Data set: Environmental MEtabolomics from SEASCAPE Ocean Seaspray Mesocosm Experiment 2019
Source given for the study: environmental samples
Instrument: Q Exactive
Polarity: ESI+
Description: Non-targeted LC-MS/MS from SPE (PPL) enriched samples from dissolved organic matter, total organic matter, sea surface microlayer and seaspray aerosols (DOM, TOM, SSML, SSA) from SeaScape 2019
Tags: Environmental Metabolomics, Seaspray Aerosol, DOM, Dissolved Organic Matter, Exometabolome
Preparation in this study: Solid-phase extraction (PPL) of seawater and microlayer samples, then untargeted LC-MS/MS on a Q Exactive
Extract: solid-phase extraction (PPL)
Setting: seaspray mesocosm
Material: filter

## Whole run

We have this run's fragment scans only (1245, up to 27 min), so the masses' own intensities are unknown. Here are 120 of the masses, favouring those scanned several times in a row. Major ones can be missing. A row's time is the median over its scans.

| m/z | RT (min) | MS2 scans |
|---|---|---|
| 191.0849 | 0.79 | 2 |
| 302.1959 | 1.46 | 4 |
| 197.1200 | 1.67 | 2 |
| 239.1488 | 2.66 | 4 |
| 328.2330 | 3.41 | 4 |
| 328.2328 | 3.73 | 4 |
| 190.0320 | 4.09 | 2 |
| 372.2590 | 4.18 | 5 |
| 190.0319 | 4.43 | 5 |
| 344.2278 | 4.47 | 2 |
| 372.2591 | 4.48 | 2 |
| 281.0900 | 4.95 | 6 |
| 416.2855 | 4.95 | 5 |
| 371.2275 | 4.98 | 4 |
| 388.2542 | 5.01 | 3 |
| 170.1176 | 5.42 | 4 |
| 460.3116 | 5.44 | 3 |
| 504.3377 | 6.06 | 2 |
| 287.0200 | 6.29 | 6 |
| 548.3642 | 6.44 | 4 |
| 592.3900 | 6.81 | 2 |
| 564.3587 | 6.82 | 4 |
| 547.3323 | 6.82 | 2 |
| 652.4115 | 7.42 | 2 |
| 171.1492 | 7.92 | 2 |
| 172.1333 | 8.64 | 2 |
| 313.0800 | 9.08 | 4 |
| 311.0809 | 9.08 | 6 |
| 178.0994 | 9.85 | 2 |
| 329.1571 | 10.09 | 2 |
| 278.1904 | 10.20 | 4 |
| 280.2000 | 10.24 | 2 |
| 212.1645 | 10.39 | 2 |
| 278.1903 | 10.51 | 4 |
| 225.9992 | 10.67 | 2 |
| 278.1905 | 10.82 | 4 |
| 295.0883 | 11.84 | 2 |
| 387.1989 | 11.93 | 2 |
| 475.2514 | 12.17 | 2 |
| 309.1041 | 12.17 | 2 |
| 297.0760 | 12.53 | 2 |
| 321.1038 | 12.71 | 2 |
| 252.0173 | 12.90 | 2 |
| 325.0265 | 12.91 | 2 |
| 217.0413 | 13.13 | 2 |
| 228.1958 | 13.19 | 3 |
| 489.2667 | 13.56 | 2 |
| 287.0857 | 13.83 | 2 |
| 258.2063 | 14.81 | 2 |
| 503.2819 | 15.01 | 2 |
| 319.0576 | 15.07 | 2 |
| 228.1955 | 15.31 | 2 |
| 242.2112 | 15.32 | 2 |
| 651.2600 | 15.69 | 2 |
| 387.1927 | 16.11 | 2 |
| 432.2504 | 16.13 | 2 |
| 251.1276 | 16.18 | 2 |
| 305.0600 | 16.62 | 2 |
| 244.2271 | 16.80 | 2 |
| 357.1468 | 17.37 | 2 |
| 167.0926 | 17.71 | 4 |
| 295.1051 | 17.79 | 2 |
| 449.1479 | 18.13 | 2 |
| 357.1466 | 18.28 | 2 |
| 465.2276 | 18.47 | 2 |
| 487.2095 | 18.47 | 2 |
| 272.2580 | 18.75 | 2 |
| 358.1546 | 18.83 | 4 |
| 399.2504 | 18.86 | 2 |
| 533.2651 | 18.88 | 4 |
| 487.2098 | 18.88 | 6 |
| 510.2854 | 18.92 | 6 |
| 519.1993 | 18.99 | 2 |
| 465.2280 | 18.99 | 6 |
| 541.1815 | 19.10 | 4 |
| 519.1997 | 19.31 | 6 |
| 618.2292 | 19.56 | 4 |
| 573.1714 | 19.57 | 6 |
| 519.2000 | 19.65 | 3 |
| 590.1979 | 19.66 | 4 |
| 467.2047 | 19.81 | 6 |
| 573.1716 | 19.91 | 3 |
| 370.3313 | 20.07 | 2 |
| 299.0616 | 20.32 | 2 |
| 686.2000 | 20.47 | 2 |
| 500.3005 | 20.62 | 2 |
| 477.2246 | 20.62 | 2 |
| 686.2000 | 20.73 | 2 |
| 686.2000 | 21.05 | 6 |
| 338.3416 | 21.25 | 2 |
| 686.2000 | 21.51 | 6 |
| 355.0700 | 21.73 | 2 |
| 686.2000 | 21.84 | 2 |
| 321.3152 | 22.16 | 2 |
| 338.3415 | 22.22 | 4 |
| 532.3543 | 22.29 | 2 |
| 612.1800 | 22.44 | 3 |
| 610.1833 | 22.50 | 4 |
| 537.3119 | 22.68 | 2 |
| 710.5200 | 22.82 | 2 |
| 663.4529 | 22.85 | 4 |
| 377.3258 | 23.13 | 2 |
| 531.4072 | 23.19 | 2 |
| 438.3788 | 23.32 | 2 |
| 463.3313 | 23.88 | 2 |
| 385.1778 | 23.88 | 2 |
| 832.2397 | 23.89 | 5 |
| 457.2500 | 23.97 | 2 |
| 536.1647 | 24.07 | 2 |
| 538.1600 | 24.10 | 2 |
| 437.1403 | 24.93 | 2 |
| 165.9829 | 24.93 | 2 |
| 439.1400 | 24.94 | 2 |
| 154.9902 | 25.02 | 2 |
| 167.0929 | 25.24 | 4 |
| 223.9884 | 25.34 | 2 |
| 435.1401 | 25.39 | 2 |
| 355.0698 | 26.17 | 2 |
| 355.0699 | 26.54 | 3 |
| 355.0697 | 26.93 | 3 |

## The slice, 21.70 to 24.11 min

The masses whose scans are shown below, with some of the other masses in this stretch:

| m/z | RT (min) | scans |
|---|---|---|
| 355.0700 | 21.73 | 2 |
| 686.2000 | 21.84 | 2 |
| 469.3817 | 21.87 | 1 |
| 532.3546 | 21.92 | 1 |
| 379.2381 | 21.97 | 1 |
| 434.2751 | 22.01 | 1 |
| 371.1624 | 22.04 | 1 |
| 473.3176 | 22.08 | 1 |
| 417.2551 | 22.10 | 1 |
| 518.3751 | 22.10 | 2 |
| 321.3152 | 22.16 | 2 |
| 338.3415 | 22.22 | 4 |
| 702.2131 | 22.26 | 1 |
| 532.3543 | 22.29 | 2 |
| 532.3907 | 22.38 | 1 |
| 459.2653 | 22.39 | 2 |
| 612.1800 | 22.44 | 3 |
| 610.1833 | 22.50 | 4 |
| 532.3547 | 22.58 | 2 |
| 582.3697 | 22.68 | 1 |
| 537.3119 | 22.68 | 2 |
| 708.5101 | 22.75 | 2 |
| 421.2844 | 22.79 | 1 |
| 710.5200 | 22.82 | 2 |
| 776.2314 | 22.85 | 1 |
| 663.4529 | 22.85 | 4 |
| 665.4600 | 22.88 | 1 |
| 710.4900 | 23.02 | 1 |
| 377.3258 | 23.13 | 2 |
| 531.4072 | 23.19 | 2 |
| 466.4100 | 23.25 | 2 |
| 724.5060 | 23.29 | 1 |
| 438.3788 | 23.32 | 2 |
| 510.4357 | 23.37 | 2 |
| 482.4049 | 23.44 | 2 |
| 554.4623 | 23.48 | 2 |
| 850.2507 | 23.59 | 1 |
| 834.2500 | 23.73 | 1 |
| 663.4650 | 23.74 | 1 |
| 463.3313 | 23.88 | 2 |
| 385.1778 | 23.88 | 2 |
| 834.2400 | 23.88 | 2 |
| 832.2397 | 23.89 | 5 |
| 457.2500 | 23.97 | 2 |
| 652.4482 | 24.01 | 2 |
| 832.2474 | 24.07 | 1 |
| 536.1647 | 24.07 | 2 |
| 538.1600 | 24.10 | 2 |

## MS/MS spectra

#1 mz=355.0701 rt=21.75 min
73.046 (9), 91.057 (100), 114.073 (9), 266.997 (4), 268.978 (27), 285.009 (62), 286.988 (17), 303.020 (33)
Reads as siloxane background ion.

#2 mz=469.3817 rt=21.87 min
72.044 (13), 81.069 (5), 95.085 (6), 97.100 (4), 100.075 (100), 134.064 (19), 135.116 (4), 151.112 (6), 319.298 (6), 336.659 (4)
By mass alone: 151.112 C10H15O+, 100.075 C5H10NO+, 95.085 C7H11+. Ranked ion formulas (unconfirmed): C27H53N2O2S+, score 0.35. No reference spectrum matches.

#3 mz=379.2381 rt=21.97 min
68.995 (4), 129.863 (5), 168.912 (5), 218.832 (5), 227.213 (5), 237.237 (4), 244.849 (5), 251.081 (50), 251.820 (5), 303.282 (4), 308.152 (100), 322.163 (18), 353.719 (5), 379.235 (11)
Likely formula C24H30N2O2 ([M+H]+, ion C24H31N2O2+). Likely class: Anthracenes. This scan alone may not settle the call.
Chance of each structure for C24H30N2O2 [M+H]+:
- 1,4-bis(pentylamino)anthracene-9,10-dione, CCCCCNc1ccc(NCCCCC)c2c1C(=O)c1ccccc1C2=O, p=46%
- 1,4-bis(3-methylbutylamino)anthracene-9,10-dione, CC(C)CCNc1ccc(NCCC(C)C)c2c1C(=O)c1ccccc1C2=O, p=9%
- not listed, p=45%
Assigned peaks:
- 379.235 C24H31N2O2+ precursor
- 308.152 C19H20N2O2+•
- 251.081 C15H11N2O2+

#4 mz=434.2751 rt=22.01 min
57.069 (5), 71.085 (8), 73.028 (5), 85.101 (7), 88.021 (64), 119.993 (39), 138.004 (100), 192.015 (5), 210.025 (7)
By mass alone: 85.101 C6H13+, 73.028 C3H5O2+, 71.085 C5H11+. No formula scored well. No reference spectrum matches.

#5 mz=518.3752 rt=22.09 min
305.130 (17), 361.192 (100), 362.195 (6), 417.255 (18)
Ranked ion formulas (unconfirmed): C31H53NO3P+, score 0.24. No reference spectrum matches.

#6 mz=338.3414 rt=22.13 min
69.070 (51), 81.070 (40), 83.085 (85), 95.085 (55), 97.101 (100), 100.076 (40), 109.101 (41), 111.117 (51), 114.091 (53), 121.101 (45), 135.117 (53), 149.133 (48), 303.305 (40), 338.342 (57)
Likely formula C22H43NO ([M+H]+, ion C22H44NO+).
Assigned peaks:
- 338.342 C22H44NO+ precursor
- 303.305 C22H39+ loss of H2O + NH3
- 149.133 C11H17+
- 135.117 C10H15+
- 121.101 C9H13+
- 114.091 C6H12NO+
- 111.117 C8H15+
- 109.101 C8H13+
- 100.076 C5H10NO+
- 97.101 C7H13+
- 95.085 C7H11+
- 83.085 C6H11+
- 81.070 C6H9+
- 69.070 C5H9+

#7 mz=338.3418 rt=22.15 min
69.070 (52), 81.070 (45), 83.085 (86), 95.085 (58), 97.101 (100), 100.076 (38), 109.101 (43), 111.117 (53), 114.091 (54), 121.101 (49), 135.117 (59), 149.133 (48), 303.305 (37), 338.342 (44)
Likely formula C22H43NO ([M+H]+, ion C22H44NO+).
Assigned peaks:
- 338.342 C22H44NO+ precursor
- 303.305 C22H39+ loss of H2O + NH3
- 149.133 C11H17+
- 135.117 C10H15+
- 121.101 C9H13+
- 114.091 C6H12NO+
- 111.117 C8H15+
- 109.101 C8H13+
- 100.076 C5H10NO+
- 97.101 C7H13+
- 95.085 C7H11+
- 83.085 C6H11+
- 81.070 C6H9+
- 69.070 C5H9+

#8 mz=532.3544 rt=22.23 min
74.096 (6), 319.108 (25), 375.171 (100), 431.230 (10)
By mass alone: 74.096 C4H12N+. Ranked ion formulas (unconfirmed): C31H51NO4P+, score 0.27. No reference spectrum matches.

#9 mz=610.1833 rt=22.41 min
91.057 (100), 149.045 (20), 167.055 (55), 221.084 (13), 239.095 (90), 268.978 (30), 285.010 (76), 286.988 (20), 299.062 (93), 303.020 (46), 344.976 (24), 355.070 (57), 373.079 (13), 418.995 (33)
Reads as siloxane background ion.

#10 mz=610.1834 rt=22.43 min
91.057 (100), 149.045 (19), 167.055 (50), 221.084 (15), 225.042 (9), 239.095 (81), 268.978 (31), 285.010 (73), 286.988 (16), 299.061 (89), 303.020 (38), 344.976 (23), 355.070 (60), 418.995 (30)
Reads as siloxane background ion.

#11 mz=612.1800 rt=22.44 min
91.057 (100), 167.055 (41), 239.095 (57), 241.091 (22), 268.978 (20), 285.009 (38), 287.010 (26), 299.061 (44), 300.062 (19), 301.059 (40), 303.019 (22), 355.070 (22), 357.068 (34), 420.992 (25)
No formula scored well. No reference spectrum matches.

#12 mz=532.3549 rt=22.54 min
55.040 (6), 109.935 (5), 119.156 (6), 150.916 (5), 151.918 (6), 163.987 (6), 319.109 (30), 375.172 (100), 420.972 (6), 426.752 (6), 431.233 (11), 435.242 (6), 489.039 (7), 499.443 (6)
Ranked ion formulas (unconfirmed): C31H51NO4P+, score 0.21. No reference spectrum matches.

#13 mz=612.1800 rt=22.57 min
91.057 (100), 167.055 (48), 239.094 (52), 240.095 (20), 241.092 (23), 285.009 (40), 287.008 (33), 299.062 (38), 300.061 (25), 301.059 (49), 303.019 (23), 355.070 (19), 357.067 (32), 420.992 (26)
Reads as siloxane background ion. This scan alone may not settle the call.

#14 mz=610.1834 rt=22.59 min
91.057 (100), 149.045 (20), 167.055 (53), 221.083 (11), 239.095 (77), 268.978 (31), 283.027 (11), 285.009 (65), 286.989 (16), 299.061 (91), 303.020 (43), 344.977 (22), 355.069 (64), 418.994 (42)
Reads as siloxane background ion.

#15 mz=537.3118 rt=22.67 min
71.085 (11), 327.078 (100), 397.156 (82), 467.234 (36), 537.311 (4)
Likely formula C33H45O4P ([M+H]+, ion C33H46O4P+). Likely class: Organic phosphoric acids and derivatives.
Chance of each structure for C33H45O4P [M+H]+:
- tris[4-(2-methylbutan-2-yl)phenyl] phosphate, CCC(C)(C)c1ccc(OP(=O)(Oc2ccc(C(C)(C)CC)cc2)Oc2ccc(C(C)(C)CC)cc2)cc1, p=49%
- tris[2-(2-methylbutan-2-yl)phenyl] phosphate, CCC(C)(C)c1ccccc1OP(=O)(Oc1ccccc1C(C)(C)CC)Oc1ccccc1C(C)(C)CC, p=3%
- tris(4-pentan-3-ylphenyl) phosphate, CCC(CC)c1ccc(OP(=O)(Oc2ccc(C(CC)CC)cc2)Oc2ccc(C(CC)CC)cc2)cc1, p=3%
- not listed, p=45%
Assigned peaks:
- 537.311 C33H46O4P+ precursor
- 467.234 C28H36O4P+ loss of C5H10
- 397.156 C23H26O4P+
- 327.078 C18H16O4P+
- 71.085 C5H11+

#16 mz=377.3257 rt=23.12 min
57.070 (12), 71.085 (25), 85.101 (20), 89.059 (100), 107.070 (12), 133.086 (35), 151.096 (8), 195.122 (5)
Tentatively 2-[2-[2-(2-tridecoxyethoxy)ethoxy]ethoxy]ethanol, CCCCCCCCCCCCCOCCOCCOCCOCCO or a related isomer (C21H44O5, [M+H]+). Likely class: Organooxygen compounds.
Chance of each structure for C21H44O5 [M+H]+:
- 2-[2-[2-(2-tridecoxyethoxy)ethoxy]ethoxy]ethanol, CCCCCCCCCCCCCOCCOCCOCCOCCO, p=35%
- not listed, p=65%
Assigned peaks:
- 195.122 C8H19O5+
- 151.096 C6H15O4+
- 107.070 C4H11O3+
- 85.101 C6H13+
- 71.085 C5H11+
- 57.070 C4H9+

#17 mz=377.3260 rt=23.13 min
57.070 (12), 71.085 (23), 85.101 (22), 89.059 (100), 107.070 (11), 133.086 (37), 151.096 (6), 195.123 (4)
Tentatively 2-[2-[2-(2-tridecoxyethoxy)ethoxy]ethoxy]ethanol, CCCCCCCCCCCCCOCCOCCOCCOCCO or a related isomer (C21H44O5, [M+H]+). Likely class: Organooxygen compounds.
Chance of each structure for C21H44O5 [M+H]+:
- 2-[2-[2-(2-tridecoxyethoxy)ethoxy]ethoxy]ethanol, CCCCCCCCCCCCCOCCOCCOCCOCCO, p=35%
- not listed, p=65%
Assigned peaks:
- 195.123 C8H19O5+
- 151.096 C6H15O4+
- 107.070 C4H11O3+
- 85.101 C6H13+
- 71.085 C5H11+
- 57.070 C4H9+

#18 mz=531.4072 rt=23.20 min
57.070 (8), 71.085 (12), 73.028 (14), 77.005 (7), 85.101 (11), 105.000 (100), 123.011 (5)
[M+H]+ of C30H58O5S; probably CCCCCCCCCCCCOC(=O)CCSCCC(=O)OCCCCCCC(O)CCCCC or a near isomer. Likely class: Carboxylic acids and derivatives.
Assigned peaks:
- 123.011 C3H7O3S+
- 105.000 C3H5O2S+
- 85.101 C6H13+
- 77.005 C2H5OS+
- 73.028 C3H5O2+
- 71.085 C5H11+
- 57.070 C4H9+

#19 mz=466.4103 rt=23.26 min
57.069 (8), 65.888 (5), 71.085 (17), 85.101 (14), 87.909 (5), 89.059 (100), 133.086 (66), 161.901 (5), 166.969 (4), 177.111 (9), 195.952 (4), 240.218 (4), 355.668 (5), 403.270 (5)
Tentatively CCCCCCCCCCCCCCCOCCOCCOCCOCCOCCO or a related isomer (C25H52O6, [M+NH4]+). Likely class: Organooxygen compounds.
Assigned peaks:
- 85.101 C6H13+
- 71.085 C5H11+
- 57.069 C4H9+

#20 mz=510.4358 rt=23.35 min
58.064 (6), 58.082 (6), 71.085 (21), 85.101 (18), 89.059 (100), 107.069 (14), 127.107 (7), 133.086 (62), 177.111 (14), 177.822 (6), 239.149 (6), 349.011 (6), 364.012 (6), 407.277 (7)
Tentatively CCCCCCCCCCCCCCCOCCOCCOCCOCCOCCOCCO or a related isomer (C27H56O7, [M+NH4]+). Likely class: Organooxygen compounds.
Chance of each structure for C27H56O7 [M+NH4]+:
- CCCCCCCCCCCCCCCOCCOCCOCCOCCOCCOCCO, p=37%
- not listed, p=63%
Assigned peaks:
- 239.149 C10H23O6+
- 107.069 C4H11O3+
- 85.101 C6H13+
- 71.085 C5H11+

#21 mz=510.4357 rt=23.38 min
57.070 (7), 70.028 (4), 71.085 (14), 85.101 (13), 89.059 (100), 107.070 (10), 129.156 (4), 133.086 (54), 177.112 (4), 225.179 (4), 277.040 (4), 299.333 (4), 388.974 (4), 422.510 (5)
Tentatively CCCCCCCCCCCCCCCOCCOCCOCCOCCOCCOCCO or a related isomer (C27H56O7, [M+NH4]+). Likely class: Organooxygen compounds.
Chance of each structure for C27H56O7 [M+NH4]+:
- CCCCCCCCCCCCCCCOCCOCCOCCOCCOCCOCCO, p=37%
- not listed, p=63%
Assigned peaks:
- 107.070 C4H11O3+
- 85.101 C6H13+
- 71.085 C5H11+
- 57.070 C4H9+

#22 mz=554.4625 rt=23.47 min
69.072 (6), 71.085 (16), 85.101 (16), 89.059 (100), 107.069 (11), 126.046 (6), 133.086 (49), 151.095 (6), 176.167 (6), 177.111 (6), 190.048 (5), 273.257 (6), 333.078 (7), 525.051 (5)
Tentatively CCCCCCCCCCCCCCCOCCOCCOCCOCCOCCOCCOCCO or a related isomer (C29H60O8, [M+NH4]+).
Chance of each structure for C29H60O8 [M+NH4]+:
- CCCCCCCCCCCCCCCOCCOCCOCCOCCOCCOCCOCCO, p=32%
- CC(C)CCCC(C)CCCC(C)CCOCCOCCOCCOCCOCCOCCOCCO, p=4%
- not listed, p=64%
Assigned peaks:
- 273.257 C20H33+
- 151.095 C6H15O4+
- 107.069 C4H11O3+
- 85.101 C6H13+
- 71.085 C5H11+

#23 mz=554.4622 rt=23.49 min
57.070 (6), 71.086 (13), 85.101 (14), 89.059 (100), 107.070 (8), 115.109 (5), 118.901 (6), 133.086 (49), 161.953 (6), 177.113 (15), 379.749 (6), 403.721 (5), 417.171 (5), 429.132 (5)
Tentatively CCCCCCCCCCCCCCCOCCOCCOCCOCCOCCOCCOCCO or a related isomer (C29H60O8, [M+NH4]+).
Chance of each structure for C29H60O8 [M+NH4]+:
- CCCCCCCCCCCCCCCOCCOCCOCCOCCOCCOCCOCCO, p=33%
- CC(C)CCCC(C)CCCC(C)CCOCCOCCOCCOCCOCCOCCOCCO, p=4%
- not listed, p=63%
Assigned peaks:
- 107.070 C4H11O3+
- 85.101 C6H13+
- 71.086 C5H11+
- 57.070 C4H9+

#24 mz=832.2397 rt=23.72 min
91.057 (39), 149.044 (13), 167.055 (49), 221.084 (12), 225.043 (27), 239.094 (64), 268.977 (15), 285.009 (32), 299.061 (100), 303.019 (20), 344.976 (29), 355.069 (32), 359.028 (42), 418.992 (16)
Reads as siloxane background ion.

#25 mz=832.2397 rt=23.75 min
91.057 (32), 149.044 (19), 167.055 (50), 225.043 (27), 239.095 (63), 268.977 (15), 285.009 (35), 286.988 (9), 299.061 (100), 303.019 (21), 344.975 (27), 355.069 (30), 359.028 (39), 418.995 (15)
Reads as siloxane background ion.

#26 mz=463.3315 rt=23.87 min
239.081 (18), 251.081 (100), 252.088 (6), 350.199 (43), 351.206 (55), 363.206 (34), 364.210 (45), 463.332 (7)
Tentatively 1,4-bis(octylamino)anthracene-9,10-dione, CCCCCCCCNc1ccc(NCCCCCCCC)c2c1C(=O)c1ccccc1C2=O or a related isomer (C30H42N2O2, [M+H]+). Likely class: Anthracenes.
Chance of each structure for C30H42N2O2 [M+H]+:
- 1,4-bis(octylamino)anthracene-9,10-dione, CCCCCCCCNc1ccc(NCCCCCCCC)c2c1C(=O)c1ccccc1C2=O, p=26%
- 1,4-bis(2-ethylhexylamino)anthracene-9,10-dione, CCCCC(CC)CNc1ccc(NCC(CC)CCCC)c2c1C(=O)c1ccccc1C2=O, p=26%
- not listed, p=48%
Assigned peaks:
- 463.332 C30H43N2O2+ precursor
- 363.206 C23H27N2O2+
- 351.206 C22H27N2O2+
- 350.199 C22H26N2O2+•
- 251.081 C15H11N2O2+
- 239.081 C14H11N2O2+

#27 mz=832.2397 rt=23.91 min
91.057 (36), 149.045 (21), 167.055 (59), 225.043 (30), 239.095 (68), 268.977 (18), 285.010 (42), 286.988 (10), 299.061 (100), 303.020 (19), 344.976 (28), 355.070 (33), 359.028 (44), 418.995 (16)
Reads as siloxane background ion.

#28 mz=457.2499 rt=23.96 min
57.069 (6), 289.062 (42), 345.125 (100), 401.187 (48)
Losses from the precursor: C4H8 to 401.187. By mass alone: 57.069 C4H9+. No formula scored well. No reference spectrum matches.

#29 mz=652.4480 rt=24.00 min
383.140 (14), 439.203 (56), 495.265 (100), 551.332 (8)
Ranked ion formulas (unconfirmed): C40H63NO4P+, score 0.11. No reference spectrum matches.

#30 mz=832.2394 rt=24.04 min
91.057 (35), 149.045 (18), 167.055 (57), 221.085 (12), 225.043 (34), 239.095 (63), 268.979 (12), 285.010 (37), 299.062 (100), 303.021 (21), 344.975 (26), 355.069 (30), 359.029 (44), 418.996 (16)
Reads as siloxane background ion.

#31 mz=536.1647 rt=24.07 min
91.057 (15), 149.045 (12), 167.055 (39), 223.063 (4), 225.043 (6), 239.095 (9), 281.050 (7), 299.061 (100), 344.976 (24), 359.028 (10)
Reads as siloxane background ion.

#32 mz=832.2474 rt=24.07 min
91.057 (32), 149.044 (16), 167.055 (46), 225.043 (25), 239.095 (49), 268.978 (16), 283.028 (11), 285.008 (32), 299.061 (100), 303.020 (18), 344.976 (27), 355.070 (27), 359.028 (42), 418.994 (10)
Reads as siloxane background ion.

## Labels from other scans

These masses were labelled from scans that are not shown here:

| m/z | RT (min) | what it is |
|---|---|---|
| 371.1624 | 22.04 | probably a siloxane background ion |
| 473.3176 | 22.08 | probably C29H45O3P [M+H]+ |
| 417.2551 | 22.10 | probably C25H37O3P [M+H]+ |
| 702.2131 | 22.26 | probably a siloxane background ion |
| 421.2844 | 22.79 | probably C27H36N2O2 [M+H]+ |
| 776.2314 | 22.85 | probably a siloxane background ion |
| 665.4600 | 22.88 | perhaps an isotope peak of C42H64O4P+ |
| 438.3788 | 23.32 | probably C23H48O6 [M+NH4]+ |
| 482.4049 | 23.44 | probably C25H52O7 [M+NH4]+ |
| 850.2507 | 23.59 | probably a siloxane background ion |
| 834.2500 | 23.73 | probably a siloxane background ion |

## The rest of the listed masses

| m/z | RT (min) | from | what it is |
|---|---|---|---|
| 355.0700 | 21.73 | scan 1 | probably a siloxane background ion |
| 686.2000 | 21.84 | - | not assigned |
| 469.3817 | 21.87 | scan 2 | not assigned |
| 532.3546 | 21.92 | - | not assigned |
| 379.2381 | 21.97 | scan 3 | probably C24H30N2O2 [M+H]+ |
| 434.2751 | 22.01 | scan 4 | not assigned |
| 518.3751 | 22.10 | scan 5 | not assigned |
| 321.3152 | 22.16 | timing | probably [M+H-NH3]+ of the molecule that gives 338.3415 (C22H43NO) |
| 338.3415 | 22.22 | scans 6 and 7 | probably C22H43NO [M+H]+ |
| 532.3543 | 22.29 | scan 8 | not assigned |
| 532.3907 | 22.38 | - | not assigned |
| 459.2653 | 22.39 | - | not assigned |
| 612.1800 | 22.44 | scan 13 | probably a siloxane background ion |
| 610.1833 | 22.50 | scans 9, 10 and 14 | probably a siloxane background ion |
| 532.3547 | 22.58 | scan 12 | not assigned |
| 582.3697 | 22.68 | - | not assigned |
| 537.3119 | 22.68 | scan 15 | probably C33H45O4P [M+H]+ |
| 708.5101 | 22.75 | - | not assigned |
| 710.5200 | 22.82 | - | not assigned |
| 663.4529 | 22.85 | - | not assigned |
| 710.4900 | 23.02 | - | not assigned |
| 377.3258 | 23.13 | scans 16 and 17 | tentatively 2-[2-[2-(2-tridecoxyethoxy)ethoxy]ethoxy]ethanol or an isomer, C21H44O5 [M+H]+, usually a lab contaminant |
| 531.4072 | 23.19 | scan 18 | likely CCCCCCCCCCCCOC(=O)CCSCCC(=O)OCCCCCCC(O)CCCCC or an isomer, C30H58O5S [M+H]+, usually a lab contaminant |
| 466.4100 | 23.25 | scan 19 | tentatively CCCCCCCCCCCCCCCOCCOCCOCCOCCOCCO or an isomer, C25H52O6 [M+NH4]+, usually a lab contaminant |
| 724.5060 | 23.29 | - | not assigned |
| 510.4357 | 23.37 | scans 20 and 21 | tentatively CCCCCCCCCCCCCCCOCCOCCOCCOCCOCCOCCO or an isomer, C27H56O7 [M+NH4]+, usually a lab contaminant |
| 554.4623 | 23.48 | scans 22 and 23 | tentatively CCCCCCCCCCCCCCCOCCOCCOCCOCCOCCOCCOCCO or an isomer, C29H60O8 [M+NH4]+, usually a lab contaminant |
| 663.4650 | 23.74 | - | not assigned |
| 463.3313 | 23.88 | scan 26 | tentatively 1,4-bis(octylamino)anthracene-9,10-dione or an isomer, C30H42N2O2 [M+H]+, usually a lab contaminant |
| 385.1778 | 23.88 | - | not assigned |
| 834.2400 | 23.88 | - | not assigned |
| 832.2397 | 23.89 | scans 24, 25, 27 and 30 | probably a siloxane background ion |
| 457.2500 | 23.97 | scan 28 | not assigned |
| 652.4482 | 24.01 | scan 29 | not assigned |
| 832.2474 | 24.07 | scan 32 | probably a siloxane background ion |
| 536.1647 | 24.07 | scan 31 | probably a siloxane background ion |
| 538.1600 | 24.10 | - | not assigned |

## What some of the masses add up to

- At 22.22 min, 2 masses probably come from one molecule, C22H43NO: 338.3415 [M+H]+ and 321.3152 [M+H-NH3]+.